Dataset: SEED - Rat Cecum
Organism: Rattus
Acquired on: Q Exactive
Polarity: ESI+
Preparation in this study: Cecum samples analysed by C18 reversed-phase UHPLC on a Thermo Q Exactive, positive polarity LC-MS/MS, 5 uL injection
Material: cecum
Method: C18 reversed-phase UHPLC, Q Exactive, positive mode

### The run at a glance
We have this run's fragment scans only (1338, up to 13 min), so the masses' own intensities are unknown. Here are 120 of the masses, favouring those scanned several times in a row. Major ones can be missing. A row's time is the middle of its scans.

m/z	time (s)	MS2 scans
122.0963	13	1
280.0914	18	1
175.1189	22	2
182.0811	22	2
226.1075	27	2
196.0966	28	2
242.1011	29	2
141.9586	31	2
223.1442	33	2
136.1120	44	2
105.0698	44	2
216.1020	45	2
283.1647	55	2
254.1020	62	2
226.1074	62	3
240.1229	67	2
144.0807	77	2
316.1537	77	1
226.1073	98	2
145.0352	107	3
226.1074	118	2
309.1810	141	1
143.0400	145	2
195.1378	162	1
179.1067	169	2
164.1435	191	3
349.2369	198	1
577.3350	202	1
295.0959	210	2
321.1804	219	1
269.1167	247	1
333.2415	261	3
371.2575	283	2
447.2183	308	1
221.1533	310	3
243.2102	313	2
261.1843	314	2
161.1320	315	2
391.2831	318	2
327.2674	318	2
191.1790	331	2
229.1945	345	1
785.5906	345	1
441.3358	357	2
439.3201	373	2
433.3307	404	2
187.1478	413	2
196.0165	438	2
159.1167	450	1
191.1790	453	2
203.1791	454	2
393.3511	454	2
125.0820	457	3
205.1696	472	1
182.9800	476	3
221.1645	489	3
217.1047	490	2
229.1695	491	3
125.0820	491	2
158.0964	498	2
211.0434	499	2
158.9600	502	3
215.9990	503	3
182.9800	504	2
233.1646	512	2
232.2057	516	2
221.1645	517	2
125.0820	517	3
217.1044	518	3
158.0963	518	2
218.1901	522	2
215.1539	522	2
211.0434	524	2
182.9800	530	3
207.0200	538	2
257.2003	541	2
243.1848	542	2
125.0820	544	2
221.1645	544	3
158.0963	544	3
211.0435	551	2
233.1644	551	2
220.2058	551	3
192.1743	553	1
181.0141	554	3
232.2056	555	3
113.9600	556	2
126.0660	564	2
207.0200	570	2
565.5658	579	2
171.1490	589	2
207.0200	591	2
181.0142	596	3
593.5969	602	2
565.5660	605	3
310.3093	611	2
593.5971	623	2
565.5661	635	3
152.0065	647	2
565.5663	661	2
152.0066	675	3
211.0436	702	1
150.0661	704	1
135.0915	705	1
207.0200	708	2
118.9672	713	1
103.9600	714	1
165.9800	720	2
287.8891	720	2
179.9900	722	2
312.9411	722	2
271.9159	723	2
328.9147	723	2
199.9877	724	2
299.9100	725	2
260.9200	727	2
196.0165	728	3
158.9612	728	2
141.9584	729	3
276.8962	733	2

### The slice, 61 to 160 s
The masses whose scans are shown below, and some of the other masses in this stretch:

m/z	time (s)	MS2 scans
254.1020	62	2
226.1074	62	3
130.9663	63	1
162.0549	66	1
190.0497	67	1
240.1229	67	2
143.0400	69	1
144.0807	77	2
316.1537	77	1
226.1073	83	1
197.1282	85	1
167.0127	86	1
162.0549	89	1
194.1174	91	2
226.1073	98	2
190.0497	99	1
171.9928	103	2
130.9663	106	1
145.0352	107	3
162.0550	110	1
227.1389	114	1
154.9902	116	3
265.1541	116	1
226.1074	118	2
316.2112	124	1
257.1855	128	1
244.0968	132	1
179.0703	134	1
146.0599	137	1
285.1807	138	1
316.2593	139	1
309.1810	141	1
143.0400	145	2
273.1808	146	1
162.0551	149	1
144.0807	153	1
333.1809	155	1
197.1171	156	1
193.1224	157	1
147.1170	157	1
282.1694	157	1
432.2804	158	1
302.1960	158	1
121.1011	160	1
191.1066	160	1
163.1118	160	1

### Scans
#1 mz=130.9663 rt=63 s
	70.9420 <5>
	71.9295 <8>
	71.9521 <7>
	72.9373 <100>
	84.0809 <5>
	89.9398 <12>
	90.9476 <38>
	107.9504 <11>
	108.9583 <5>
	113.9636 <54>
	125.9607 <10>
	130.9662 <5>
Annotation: Reads as inorganic or metal-containing ion.

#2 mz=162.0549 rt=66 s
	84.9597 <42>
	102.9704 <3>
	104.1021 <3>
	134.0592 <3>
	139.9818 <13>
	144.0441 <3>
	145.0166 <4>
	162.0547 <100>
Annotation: Tentative composition C9H8NO2+.

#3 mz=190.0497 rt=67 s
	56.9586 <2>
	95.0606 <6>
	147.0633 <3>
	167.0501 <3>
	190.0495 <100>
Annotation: Ion formula C10H8NO3+; adduct and structure open. A better scan would help confirm this.

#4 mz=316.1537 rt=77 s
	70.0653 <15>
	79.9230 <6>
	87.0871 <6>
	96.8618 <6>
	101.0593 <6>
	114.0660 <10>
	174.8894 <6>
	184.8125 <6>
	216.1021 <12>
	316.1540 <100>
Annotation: Tentative composition C18H22NO4+.

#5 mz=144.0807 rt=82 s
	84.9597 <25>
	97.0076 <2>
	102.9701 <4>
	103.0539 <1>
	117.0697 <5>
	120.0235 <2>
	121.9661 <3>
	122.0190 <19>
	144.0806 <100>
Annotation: Reads as inorganic or metal-containing ion. A better scan would help confirm this.

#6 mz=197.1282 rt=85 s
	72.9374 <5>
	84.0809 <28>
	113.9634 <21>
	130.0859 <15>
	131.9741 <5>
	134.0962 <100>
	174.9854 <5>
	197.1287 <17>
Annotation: Likely alpha-Amino-1H-pyrrole-1-hexanoic acid, NC(CCCCn1cccc1)C(=O)O (C10H16N2O2, [M+H]+). Likely class: Carboxylic acids and derivatives.
Assigned peaks: 197.1287 = precursor; 134.0962 = C9H12N+ (CH5NO2 lost); 130.0859 = C6H12NO2+ (C4H5N lost); 84.0809 = C5H10N+
Possible structures for C10H16N2O2 [M+H]+ (probability): alpha-Amino-1H-pyrrole-1-hexanoic acid, NC(CCCCn1cccc1)C(=O)O, p=71%; not listed, p=29%

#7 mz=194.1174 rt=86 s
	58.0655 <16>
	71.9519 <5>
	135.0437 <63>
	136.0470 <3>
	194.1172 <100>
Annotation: Tentatively (4-carboxyphenyl)methyl-trimethylazanium, C[N+](C)(C)Cc1ccc(C(=O)O)cc1 (C11H16NO2, [M]+).
Assigned peaks: 194.1172 = precursor; 135.0437 = C8H7O2+ (C3H9N lost); 58.0655 = C3H8N+
Possible structures for C11H16NO2 [M]+ (probability): (4-carboxyphenyl)methyl-trimethylazanium, C[N+](C)(C)Cc1ccc(C(=O)O)cc1, p=58%; (3-carboxyphenyl)methyl-trimethylazanium, C[N+](C)(C)Cc1cccc(C(=O)O)c1, p=6%; not listed, p=36%

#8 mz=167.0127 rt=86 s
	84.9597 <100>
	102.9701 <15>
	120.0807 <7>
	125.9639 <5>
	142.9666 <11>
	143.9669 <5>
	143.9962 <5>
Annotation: Reads as calcium adduct ion (CaC5H7N2O2+).

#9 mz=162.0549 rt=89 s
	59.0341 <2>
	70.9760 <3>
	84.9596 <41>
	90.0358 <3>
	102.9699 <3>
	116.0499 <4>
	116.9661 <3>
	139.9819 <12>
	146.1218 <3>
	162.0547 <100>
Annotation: Ion formula C9H8NO2+; adduct and structure open. A better scan would help confirm this.

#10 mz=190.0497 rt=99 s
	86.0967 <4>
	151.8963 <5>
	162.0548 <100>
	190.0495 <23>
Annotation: Likely formula C10H7NO3 ([M+H]+, ion C10H8NO3+).
Assigned peaks: 190.0495 = precursor; 162.0548 = C9H8NO2+ (CO lost)
Possible structures for C10H7NO3 [M+H]+ (probability): Kynurenic acid, O=C(O)c1cc(=O)c2ccccc2[nH]1, p=41%; (8-hydroxyquinolin-2-yl) formate, O=COc1ccc2cccc(O)c2n1, p=7%; 4-acetyl-1,3-benzoxazole-2-carbaldehyde, CC(=O)c1cccc2oc(C=O)nc12, p=3%; not listed, p=49%

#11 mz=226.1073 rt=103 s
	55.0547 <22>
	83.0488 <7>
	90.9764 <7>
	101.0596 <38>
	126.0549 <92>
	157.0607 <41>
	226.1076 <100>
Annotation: Tentative composition C11H16NO4+.
Assigned peaks: 226.1076 = precursor; 126.0549 = C6H8NO2+; 101.0596 = C5H9O2+; 83.0488 = C5H7O+; 55.0547 = C4H7+
Possible structures for C11H15NO4 [M+H]+ (probability): 5-(3-hydroxy-2-methyl-4-oxo-1-pyridinyl)pentanoic acid, Cc1c(O)c(=O)ccn1CCCCC(=O)O, p=35%; not listed, p=65%

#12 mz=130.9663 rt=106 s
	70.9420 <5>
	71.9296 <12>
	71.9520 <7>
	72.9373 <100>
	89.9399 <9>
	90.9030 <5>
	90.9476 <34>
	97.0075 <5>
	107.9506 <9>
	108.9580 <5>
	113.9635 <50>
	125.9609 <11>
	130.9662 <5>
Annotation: Reads as inorganic or metal-containing ion.

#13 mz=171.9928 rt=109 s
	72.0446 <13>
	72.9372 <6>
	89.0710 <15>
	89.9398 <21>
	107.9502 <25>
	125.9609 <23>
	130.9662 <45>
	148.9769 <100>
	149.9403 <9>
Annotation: Reads as inorganic or metal-containing ion.

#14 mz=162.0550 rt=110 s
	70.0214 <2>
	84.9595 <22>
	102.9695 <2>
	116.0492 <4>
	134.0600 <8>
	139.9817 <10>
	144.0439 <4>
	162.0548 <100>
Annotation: Tentative composition C9H8NO2+.

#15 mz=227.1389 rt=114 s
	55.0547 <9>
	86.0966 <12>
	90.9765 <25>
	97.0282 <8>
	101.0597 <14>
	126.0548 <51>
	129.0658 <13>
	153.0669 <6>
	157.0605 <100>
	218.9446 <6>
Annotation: Tentatively pentobarbital, CCCC(C)C1(CC)C(=O)NC(=O)NC1=O (C11H18N2O3, [M+H]+).
Assigned peaks: 157.0605 = C6H9N2O3+ (C5H10 lost); 129.0658 = C5H9N2O2+ (C6H10O lost); 126.0548 = C6H8NO2+; 101.0597 = C5H9O2+; 97.0282 = C5H5O2+; 86.0966 = C5H12N+; 55.0547 = C4H7+
Possible structures for C11H18N2O3 [M+H]+ (probability): pentobarbital, CCCC(C)C1(CC)C(=O)NC(=O)NC1=O, p=60%; Amobarbital, CCC1(CCC(C)C)C(=O)N=C(O)NC1=O, p=14%; 5-ethyl-5-pentan-3-yl-1,3-diazinane-2,4,6-trione, CCC(CC)C1(CC)C(=O)NC(=O)NC1=O, p=8%; not listed, p=18%

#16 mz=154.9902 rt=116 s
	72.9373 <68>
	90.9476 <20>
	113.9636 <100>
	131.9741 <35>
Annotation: Reads as inorganic or metal-containing ion.

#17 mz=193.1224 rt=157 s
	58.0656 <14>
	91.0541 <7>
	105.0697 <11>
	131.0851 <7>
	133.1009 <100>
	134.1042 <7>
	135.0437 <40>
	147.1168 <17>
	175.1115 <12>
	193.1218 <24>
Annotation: Ion formula C12H17O2+; adduct and structure open.
Assigned peaks: 193.1218 = precursor; 175.1115 = C12H15O+ (H2O lost); 147.1168 = C11H15+ (CH2O2 lost); 135.0437 = C8H7O2+ (C4H10 lost); 133.1009 = C10H13+ (C2H4O2 lost); 131.0851 = C10H11+ (C2H6O2 lost); 105.0697 = C8H9+ (C4H8O2 lost); 91.0541 = C7H7+

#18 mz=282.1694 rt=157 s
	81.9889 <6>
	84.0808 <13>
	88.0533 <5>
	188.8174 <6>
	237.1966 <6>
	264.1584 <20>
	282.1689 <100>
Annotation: Likely formula C15H23NO4 ([M+H]+, ion C15H24NO4+).
Assigned peaks: 282.1689 = precursor; 264.1584 = C15H22NO3+ (H2O lost); 84.0808 = C5H10N+
Possible structures for C15H23NO4 [M+H]+ (probability): ethyl 4-[bis(2-hydroxypropyl)amino]benzoate, CCOC(=O)c1ccc(N(CC(C)O)CC(C)O)cc1, p=42%; piperidin-2-yl-(2,3,4-trimethoxyphenyl)methanol, COc1ccc(C(O)C2CCCCN2)c(OC)c1OC, p=4%; not listed, p=54%

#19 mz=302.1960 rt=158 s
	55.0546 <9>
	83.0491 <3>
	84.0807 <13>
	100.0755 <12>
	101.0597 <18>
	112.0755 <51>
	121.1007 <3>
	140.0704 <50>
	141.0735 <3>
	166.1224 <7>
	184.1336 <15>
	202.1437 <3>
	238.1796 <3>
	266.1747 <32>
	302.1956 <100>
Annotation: Likely formula C15H27NO5 ([M+H]+, ion C15H28NO5+).
Assigned peaks: 302.1956 = precursor; 266.1747 = C15H24NO3+ (2 H2O lost); 238.1796 = C14H24NO2+ (CH2O2 + H2O lost); 202.1437 = C10H20NO3+; 184.1336 = C10H18NO2+; 166.1224 = C10H16NO+; 140.0704 = C7H10NO2+; 121.1007 = C9H13+; 112.0755 = C6H10NO+; 101.0597 = C5H9O2+; 100.0755 = C5H10NO+; 84.0807 = C5H10N+; 83.0491 = C5H7O+; 55.0546 = C4H7+

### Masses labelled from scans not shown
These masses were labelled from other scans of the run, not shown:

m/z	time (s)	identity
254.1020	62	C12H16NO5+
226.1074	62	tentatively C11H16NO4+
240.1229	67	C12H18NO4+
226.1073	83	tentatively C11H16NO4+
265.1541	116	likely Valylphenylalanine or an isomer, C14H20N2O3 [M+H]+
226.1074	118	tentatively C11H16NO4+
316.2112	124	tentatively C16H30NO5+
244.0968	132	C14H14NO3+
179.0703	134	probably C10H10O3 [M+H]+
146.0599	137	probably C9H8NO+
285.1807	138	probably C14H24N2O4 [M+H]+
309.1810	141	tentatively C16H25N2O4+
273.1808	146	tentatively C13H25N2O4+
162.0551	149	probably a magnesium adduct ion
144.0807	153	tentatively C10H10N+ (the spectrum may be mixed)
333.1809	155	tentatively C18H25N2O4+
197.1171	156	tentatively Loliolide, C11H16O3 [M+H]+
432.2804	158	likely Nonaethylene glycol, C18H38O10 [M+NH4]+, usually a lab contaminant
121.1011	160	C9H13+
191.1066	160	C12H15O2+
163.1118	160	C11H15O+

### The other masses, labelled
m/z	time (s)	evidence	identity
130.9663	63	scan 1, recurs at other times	probably an inorganic or metal-containing ion (perhaps background, or a peak's tail)
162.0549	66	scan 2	tentatively C9H8NO2+
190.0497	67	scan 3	probably C10H8NO3+
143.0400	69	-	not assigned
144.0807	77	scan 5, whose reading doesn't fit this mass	not assigned
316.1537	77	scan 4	tentatively C18H22NO4+
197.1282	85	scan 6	likely alpha-Amino-1H-pyrrole-1-hexanoic acid, C10H16N2O2 [M+H]+
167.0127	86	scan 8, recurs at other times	probably a calcium adduct ion (perhaps background, or a peak's tail)
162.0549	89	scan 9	probably C9H8NO2+
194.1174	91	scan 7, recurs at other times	tentatively (4-carboxyphenyl)methyl-trimethylazanium, C11H16NO2 [M]+, usually a lab contaminant (perhaps background, or a peak's tail)
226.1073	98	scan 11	tentatively C11H16NO4+
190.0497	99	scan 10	probably C10H7NO3 [M+H]+
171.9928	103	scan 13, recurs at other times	probably an inorganic or metal-containing ion (perhaps background, or a peak's tail)
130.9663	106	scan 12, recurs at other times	probably an inorganic or metal-containing ion (perhaps background, or a peak's tail)
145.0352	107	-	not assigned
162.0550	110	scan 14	tentatively C9H8NO2+
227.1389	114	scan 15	tentatively pentobarbital, C11H18N2O3 [M+H]+
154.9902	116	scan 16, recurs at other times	probably an inorganic or metal-containing ion (perhaps background, or a peak's tail)
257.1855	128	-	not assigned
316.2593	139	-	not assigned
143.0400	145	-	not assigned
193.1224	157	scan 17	C12H17O2+
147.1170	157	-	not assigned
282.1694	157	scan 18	probably C15H23NO4 [M+H]+
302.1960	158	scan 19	probably C15H27NO5 [M+H]+